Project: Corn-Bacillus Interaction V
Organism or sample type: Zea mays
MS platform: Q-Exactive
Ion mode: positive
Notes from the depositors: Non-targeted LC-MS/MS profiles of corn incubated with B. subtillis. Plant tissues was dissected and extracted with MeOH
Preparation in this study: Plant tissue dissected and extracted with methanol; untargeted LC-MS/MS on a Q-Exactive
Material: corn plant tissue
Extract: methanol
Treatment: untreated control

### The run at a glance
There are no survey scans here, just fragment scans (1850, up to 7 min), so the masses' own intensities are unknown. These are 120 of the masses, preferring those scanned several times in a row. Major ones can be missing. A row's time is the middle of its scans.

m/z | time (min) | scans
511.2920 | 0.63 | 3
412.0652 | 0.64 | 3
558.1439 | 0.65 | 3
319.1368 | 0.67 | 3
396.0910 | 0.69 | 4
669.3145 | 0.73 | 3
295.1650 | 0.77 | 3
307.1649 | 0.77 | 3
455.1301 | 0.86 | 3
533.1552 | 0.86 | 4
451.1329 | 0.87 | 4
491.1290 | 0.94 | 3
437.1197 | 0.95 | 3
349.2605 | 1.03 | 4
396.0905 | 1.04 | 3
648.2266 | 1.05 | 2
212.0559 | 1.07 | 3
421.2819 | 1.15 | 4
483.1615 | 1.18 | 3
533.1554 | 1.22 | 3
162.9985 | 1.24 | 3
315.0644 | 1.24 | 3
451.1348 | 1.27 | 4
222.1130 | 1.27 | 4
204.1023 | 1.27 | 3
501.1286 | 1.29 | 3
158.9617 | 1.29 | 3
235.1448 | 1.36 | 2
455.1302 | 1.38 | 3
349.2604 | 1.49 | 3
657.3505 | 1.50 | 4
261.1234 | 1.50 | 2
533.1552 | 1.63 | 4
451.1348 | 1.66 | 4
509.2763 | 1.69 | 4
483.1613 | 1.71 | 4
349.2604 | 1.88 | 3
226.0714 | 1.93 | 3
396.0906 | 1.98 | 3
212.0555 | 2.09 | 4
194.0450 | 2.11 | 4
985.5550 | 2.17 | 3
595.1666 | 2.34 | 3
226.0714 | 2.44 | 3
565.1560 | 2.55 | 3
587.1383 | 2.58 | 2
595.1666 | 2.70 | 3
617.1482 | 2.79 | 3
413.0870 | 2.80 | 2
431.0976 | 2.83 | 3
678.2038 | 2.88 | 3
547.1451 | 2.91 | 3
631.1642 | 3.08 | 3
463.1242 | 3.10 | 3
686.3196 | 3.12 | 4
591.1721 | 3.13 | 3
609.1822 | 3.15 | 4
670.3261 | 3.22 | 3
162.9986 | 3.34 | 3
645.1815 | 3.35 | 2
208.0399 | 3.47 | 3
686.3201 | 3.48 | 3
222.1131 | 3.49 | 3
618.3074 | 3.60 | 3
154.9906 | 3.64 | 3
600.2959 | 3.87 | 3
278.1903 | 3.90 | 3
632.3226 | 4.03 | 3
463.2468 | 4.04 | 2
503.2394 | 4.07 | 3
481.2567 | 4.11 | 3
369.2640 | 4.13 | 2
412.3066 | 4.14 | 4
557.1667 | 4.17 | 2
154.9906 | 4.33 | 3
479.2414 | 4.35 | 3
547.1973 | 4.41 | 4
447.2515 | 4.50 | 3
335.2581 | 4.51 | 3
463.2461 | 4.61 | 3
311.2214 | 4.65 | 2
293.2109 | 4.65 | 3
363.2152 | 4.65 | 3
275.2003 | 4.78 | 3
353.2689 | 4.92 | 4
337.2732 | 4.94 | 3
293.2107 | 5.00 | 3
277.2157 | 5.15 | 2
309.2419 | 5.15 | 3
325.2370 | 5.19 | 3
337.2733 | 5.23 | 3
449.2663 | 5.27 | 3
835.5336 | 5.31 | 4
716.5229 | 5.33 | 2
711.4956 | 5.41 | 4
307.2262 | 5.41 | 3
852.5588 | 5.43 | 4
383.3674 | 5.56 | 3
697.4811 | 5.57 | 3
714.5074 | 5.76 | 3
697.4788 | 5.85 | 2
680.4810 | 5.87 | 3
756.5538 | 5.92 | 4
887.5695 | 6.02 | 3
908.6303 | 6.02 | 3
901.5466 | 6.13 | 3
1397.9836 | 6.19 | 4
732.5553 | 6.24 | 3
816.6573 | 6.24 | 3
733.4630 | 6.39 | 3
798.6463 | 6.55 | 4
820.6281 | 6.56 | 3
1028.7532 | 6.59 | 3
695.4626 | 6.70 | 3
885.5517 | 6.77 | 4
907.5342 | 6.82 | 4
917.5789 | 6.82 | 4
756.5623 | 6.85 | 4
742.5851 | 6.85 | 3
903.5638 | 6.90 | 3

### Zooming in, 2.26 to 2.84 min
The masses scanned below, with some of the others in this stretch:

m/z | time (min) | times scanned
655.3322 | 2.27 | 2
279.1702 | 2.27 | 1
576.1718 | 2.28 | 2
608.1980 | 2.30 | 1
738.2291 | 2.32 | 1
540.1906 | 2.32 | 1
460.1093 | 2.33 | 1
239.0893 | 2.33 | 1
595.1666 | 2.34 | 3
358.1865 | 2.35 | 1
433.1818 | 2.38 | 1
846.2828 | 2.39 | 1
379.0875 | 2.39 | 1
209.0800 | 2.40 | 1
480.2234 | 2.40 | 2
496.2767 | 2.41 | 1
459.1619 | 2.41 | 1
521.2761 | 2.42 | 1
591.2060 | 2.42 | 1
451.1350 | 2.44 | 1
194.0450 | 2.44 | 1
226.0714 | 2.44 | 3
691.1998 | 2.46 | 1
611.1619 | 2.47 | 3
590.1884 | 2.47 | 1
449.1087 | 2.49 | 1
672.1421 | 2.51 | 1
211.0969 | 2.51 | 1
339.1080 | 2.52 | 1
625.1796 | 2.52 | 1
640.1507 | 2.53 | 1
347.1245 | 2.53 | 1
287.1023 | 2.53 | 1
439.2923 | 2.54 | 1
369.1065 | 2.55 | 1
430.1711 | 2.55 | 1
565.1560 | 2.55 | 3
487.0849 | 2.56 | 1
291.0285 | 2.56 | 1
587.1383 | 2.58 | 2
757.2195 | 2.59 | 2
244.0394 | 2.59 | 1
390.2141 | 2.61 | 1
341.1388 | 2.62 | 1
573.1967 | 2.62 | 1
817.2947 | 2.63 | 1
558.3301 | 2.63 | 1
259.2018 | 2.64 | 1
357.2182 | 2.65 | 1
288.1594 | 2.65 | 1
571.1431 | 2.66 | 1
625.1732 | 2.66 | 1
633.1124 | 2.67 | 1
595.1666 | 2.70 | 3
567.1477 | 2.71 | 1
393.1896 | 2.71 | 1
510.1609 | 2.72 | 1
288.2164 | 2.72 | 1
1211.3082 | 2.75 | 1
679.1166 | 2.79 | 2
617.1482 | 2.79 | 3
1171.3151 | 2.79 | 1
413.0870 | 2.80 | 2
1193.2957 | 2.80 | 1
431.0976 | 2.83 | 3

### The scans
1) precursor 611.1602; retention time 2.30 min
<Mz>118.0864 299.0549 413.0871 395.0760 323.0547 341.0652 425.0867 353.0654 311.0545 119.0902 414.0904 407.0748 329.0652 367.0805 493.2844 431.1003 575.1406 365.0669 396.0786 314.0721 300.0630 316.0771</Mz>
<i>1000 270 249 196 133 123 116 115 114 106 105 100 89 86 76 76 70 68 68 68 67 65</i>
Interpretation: Peaks explained: 413.0871 C21H17O9+, 341.0652 C18H13O7+, 323.0547 C18H11O6+, 299.0549 C16H11O6+. Composition C27H31O16+; not identified further. Much of the strong signal is not assigned to this ion.

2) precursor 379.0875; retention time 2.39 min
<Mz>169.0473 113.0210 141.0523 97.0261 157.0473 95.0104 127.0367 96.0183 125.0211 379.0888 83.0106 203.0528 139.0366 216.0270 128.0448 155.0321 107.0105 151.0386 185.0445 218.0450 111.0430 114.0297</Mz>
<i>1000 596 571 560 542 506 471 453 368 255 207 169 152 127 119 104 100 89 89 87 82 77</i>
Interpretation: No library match. No formula scored well. Low-mass fragments fit 96.0183 C3H2N3O+.

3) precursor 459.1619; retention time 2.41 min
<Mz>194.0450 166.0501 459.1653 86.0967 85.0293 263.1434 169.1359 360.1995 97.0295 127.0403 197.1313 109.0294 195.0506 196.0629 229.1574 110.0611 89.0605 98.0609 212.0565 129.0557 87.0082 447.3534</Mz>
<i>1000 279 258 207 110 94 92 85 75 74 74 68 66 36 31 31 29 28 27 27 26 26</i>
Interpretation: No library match. No formula scored well. Low-mass fragments fit 109.0294 C6H5O2+, 97.0295 C5H5O2+, 86.0967 C5H12N+, 85.0293 C4H5O2+.

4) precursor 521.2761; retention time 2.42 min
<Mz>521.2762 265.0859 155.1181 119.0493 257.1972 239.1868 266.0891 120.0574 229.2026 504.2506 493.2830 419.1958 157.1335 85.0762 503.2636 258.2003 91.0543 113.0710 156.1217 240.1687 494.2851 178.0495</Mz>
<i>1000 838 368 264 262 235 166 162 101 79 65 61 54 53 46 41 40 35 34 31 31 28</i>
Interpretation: Assigned ions: 265.0859 C17H13O3+, 257.1972 C12H25N4O2+, 239.1868 C12H23N4O+, 229.2026 C11H25N4O+, 155.1181 C8H15N2O+, 119.0493 C8H7O+. Tentative composition C29H37N4O5+. Estimated probability 0.63.

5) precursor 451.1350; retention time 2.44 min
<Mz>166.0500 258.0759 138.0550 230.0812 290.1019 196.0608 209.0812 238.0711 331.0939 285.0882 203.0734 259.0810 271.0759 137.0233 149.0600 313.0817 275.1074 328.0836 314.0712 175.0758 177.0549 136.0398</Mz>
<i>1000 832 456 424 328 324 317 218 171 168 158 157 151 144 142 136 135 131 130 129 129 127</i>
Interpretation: Tentative composition C20H23N2O10+. Estimated probability 0.59.

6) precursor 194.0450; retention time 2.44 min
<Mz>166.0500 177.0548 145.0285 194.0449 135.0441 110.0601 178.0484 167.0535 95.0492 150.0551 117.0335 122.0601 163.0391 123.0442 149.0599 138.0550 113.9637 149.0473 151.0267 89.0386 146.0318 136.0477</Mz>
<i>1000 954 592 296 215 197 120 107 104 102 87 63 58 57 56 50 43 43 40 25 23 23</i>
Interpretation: Composition C9H8NO4+; not identified further.

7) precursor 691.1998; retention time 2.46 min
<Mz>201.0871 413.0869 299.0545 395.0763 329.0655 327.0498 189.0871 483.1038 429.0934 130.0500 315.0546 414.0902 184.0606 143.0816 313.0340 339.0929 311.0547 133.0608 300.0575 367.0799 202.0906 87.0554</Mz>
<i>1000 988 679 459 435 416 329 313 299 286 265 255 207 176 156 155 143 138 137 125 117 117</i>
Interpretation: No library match. No formula scored well. Low-mass fragments fit 130.0500 C5H8NO3+, 87.0554 C3H7N2O+.

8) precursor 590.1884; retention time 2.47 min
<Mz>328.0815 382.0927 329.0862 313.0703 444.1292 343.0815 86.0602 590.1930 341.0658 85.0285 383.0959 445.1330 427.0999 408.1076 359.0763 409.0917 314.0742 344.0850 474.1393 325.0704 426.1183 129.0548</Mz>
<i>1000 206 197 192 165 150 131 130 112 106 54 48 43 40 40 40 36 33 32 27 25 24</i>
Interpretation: Tentative composition C28H32NO13+. Estimated probability 0.59.

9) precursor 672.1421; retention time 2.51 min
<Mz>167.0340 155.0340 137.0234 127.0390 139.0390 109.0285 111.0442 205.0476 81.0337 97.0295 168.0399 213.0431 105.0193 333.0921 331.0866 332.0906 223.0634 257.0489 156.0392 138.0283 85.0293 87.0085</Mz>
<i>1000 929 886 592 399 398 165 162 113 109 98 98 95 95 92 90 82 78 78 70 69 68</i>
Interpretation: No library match. No formula scored well. Low-mass fragments fit 105.0193 C3H5O4+, 97.0295 C5H5O2+, 87.0085 C3H3O3+, 85.0293 C4H5O2+.

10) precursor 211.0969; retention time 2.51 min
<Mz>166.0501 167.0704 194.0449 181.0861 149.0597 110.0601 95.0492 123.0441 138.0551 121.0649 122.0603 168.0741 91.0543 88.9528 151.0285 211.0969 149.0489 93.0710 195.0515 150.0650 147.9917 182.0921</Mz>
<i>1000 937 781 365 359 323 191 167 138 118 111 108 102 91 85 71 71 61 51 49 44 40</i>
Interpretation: Composition C11H15O4+; not identified further. Much of the strong signal is not assigned to this ion.

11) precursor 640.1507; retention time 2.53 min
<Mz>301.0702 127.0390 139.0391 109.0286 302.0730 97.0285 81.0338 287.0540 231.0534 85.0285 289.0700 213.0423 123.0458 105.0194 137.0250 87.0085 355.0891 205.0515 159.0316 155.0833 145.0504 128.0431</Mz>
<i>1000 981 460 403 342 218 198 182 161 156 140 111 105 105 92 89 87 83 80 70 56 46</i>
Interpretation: Assigned product ions: 301.0702 C16H13O6+, 127.0390 C6H7O3+. Tentative composition C27H30NO17+. Estimated probability 0.77.

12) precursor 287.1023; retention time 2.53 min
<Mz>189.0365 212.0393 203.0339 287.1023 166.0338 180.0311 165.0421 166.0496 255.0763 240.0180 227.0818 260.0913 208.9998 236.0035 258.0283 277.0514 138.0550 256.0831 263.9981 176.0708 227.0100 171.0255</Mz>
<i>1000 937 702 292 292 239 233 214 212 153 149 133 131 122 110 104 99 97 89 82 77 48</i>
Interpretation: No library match. No formula scored well. Precursor loses HCN to 260.0913, CH4O to 255.0763, C2H4O2 to 227.0818.

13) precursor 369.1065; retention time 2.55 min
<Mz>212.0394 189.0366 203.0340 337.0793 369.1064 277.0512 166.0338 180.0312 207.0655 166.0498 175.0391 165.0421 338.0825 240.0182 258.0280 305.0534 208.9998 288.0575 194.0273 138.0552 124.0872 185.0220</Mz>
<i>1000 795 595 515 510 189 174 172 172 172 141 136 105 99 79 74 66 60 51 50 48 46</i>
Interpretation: C17H18N2NaO6+; most likely C17H18N2O6 as [M+Na]+. No structure assigned. This ion alone may not settle the call. Estimated probability 0.90.

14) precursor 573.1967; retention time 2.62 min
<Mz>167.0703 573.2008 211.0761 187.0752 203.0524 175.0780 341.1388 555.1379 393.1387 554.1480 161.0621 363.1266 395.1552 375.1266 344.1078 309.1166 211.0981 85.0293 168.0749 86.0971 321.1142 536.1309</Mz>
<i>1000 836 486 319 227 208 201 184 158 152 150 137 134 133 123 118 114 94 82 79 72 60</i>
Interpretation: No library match. No formula scored well. Low-mass fragments fit 86.0971 C5H12N+, 85.0293 C4H5O2+.

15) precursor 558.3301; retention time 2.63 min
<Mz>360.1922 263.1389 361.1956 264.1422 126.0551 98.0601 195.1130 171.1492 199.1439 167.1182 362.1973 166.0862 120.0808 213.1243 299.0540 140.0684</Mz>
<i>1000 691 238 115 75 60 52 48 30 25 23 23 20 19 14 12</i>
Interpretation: [M+H]+ of C29H43N5O6; probably CC(C)C(N)C(=O)NC(C(=O)N1CCCC1C(=O)N1CCCC1C(=O)NC(Cc1ccccc1)C(=O)O)C(C)C or a near isomer. Estimated probability 0.79. Likely class: Polypeptides.

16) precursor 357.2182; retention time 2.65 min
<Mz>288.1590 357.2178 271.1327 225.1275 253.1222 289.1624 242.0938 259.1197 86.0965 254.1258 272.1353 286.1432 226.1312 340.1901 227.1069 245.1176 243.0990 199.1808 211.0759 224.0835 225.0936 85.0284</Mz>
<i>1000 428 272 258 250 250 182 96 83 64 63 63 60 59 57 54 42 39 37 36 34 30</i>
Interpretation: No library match. Formula candidates: C21H29N2O3+, score 0.45. Low-mass fragments fit 86.0965 C5H12N+.

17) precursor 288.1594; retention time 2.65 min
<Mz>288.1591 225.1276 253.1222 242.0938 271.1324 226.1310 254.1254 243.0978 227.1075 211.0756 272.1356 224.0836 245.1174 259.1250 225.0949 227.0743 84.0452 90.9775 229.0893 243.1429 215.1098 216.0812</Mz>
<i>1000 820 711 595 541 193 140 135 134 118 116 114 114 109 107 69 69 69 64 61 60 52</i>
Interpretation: Assigned product ions: 271.1324 C17H19O3+, 253.1222 C17H17O2+, 227.1075 C15H15O2+, 225.1276 C16H17O+. Tentative composition C17H22NO3+. Estimated probability 0.80.

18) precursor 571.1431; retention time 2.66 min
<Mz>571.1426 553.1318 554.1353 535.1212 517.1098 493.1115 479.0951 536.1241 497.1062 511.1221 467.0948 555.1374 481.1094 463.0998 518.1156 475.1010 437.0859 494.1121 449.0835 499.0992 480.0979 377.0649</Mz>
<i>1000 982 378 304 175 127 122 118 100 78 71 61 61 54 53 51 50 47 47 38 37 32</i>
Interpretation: Peaks explained: 553.1318 C26H26NaO12+, 481.1094 C23H22NaO10+, 449.0835 C22H18NaO9+. Tentatively Chrysin 6-C-glucoside 8-C-arabinoside, O=c1cc(-c2ccccc2)oc2c(C3OCC(O)C(O)C3O)c(O)c(C3OC(CO)C(O)C(O)C3O)c(O)c12 or a related isomer (C26H28O13, [M+Na]+). Estimated probability 0.60. Likely class: Flavonoids.

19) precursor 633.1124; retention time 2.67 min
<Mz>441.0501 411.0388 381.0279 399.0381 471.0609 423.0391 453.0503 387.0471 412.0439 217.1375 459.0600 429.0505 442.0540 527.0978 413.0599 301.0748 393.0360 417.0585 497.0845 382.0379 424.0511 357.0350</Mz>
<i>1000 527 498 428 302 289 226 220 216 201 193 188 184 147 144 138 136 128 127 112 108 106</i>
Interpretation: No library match. No formula scored well. Precursor loses C6H10O5 to 471.0609, C6H12O6 to 453.0503.

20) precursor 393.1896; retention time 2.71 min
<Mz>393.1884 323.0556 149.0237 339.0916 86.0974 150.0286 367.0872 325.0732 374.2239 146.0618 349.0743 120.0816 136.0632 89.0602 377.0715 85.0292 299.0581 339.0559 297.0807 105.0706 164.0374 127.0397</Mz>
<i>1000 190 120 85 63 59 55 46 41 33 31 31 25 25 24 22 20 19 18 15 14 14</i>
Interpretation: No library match. No formula scored well. Low-mass fragments fit 120.0816 C8H10N+, 105.0706 C8H9+, 89.0602 C4H9O2+, 86.0974 C5H12N+, 85.0292 C4H5O2+.

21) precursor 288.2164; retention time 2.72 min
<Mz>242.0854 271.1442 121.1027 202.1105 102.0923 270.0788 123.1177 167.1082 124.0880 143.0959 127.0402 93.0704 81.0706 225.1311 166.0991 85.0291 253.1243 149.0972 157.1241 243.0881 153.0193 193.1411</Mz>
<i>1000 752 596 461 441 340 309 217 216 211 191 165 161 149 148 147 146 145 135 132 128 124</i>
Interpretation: Tentative composition C15H30NO4+.

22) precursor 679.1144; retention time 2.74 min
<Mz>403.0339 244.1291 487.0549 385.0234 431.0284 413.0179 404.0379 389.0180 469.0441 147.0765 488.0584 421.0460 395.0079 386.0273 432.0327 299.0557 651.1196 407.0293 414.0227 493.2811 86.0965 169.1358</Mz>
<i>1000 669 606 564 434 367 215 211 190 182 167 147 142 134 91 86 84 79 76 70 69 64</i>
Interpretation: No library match. Formula candidates: C29H27O19+, score 0.48. Low-mass fragments fit 86.0965 C5H12N+.

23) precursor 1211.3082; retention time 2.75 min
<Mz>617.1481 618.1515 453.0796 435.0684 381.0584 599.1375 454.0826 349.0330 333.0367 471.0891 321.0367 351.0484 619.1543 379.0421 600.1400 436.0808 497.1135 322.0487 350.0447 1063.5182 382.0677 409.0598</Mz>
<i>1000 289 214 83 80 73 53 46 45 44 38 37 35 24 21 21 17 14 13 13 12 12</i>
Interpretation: Composition C54H60NaO30+; not identified further. Much of the strong signal is not assigned to this ion.

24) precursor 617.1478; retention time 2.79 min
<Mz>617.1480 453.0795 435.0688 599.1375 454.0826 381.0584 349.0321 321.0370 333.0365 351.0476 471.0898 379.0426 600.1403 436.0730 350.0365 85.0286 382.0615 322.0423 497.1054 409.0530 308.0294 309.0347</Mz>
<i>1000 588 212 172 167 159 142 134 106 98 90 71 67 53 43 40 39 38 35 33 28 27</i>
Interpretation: [M+Na]+ of C27H30O15; probably 2''-O-rhamnosylisoorietin, CC1OC(OC2C(c3c(O)cc4oc(-c5ccc(O)c(O)c5)cc(=O)c4c3O)OC(CO)C(O)C2O)C(O)C(O)C1O or a near isomer. Estimated probability 0.85.
Ranked candidates for C27H30O15 [M+Na]+:
- 2''-O-rhamnosylisoorietin, CC1OC(OC2C(c3c(O)cc4oc(-c5ccc(O)c(O)c5)cc(=O)c4c3O)OC(CO)C(O)C2O)C(O)C(O)C1O, p=33%
- Orientin 2''-O-rhamnoside, CC1OC(OC2C(c3c(O)cc(O)c4c(=O)cc(-c5ccc(O)c(O)c5)oc34)OC(CO)C(O)C2O)C(O)C(O)C1O, p=4%
- something else, p=63%

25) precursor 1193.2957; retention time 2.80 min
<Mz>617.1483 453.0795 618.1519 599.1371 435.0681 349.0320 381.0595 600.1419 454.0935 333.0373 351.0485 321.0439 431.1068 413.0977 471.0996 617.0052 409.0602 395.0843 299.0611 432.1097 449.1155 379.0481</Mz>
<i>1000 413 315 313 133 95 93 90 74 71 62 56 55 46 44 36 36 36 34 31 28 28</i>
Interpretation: Tentative composition C54H58NaO29+. This ion alone may not settle the call. Much of the strong signal is not assigned to this ion.

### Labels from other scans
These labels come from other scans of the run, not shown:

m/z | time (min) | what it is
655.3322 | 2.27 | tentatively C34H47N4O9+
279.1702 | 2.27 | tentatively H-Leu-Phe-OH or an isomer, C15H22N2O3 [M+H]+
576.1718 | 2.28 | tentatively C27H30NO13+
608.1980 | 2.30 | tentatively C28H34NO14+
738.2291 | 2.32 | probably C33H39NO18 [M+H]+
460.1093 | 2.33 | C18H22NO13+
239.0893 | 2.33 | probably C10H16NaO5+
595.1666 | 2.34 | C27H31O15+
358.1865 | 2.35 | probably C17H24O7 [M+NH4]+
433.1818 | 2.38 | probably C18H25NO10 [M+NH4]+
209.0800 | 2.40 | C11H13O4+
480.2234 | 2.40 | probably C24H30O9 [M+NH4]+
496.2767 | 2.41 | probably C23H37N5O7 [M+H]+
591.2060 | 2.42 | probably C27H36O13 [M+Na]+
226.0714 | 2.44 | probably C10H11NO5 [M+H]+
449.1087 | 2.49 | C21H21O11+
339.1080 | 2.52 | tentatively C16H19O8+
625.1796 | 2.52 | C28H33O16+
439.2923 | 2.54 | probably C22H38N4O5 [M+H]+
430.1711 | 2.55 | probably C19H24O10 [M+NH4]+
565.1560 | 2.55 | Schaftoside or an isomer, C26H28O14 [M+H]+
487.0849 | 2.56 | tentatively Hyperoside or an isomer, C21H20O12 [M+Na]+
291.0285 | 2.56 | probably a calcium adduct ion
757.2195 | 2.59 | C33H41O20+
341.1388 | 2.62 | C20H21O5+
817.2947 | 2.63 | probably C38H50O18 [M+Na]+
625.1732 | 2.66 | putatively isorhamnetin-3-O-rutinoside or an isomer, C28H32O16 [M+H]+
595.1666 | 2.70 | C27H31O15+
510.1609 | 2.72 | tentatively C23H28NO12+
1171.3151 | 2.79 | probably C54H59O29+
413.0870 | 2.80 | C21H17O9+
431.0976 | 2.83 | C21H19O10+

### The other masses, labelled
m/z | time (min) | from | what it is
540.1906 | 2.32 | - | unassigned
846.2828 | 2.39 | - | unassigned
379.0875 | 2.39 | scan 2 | unassigned
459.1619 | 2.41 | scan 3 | unassigned
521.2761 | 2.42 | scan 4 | tentatively C29H37N4O5+
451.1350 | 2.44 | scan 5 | tentatively C20H23N2O10+
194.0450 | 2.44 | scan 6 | probably C9H8NO4+
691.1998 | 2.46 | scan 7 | unassigned
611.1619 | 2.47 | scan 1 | probably C27H31O16+ (the spectrum may be mixed)
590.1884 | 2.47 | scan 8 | tentatively C28H32NO13+
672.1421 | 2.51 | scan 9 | unassigned
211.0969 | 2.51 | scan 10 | probably C11H15O4+ (the spectrum may be mixed)
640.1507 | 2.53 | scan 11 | tentatively C27H30NO17+
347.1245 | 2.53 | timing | probably [M+H]+ of the molecule that gives 369.1065 (C17H18N2O6)
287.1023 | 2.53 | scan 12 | unassigned
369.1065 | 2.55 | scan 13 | probably C17H18N2O6 [M+Na]+
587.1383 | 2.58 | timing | probably [M+Na]+ of the molecule that gives 565.1560 (Schaftoside or an isomer)
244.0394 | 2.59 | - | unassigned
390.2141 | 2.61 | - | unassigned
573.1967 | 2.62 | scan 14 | unassigned
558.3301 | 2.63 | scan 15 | likely CC(C)C(N)C(=O)NC(C(=O)N1CCCC1C(=O)N1CCCC1C(=O)NC(Cc1ccccc1)C(=O)O)C(C)C or an isomer, C29H43N5O6 [M+H]+
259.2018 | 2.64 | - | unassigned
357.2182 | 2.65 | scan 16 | unassigned
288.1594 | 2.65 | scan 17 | tentatively C17H22NO3+
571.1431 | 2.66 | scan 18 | tentatively Chrysin 6-C-glucoside 8-C-arabinoside or an isomer, C26H28O13 [M+Na]+
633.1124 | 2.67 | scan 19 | unassigned
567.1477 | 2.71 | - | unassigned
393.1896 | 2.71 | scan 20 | unassigned
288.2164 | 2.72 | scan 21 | tentatively C15H30NO4+
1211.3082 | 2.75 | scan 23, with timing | probably [2M+Na]+ of the molecule that gives 617.1482 (likely 2''-O-rhamnosylisoorietin or an isomer)
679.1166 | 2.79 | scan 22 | unassigned
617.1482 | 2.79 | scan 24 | likely 2''-O-rhamnosylisoorietin or an isomer, C27H30O15 [M+Na]+
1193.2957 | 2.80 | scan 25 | tentatively C54H58NaO29+ (the spectrum may be mixed)

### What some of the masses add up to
- At 2.55 min, 2 masses probably come from one molecule, C17H18N2O6: 369.1065 [M+Na]+ and 347.1245 [M+H]+.
- At 2.55 min, 2 masses probably come from one molecule, Schaftoside or an isomer (C26H28O14): 565.1560 [M+H]+ and 587.1383 [M+Na]+.
- At 2.79 min, 2 masses probably come from one molecule, likely 2''-O-rhamnosylisoorietin or an isomer (C27H30O15): 617.1482 [M+Na]+ and 1211.3082 [2M+Na]+.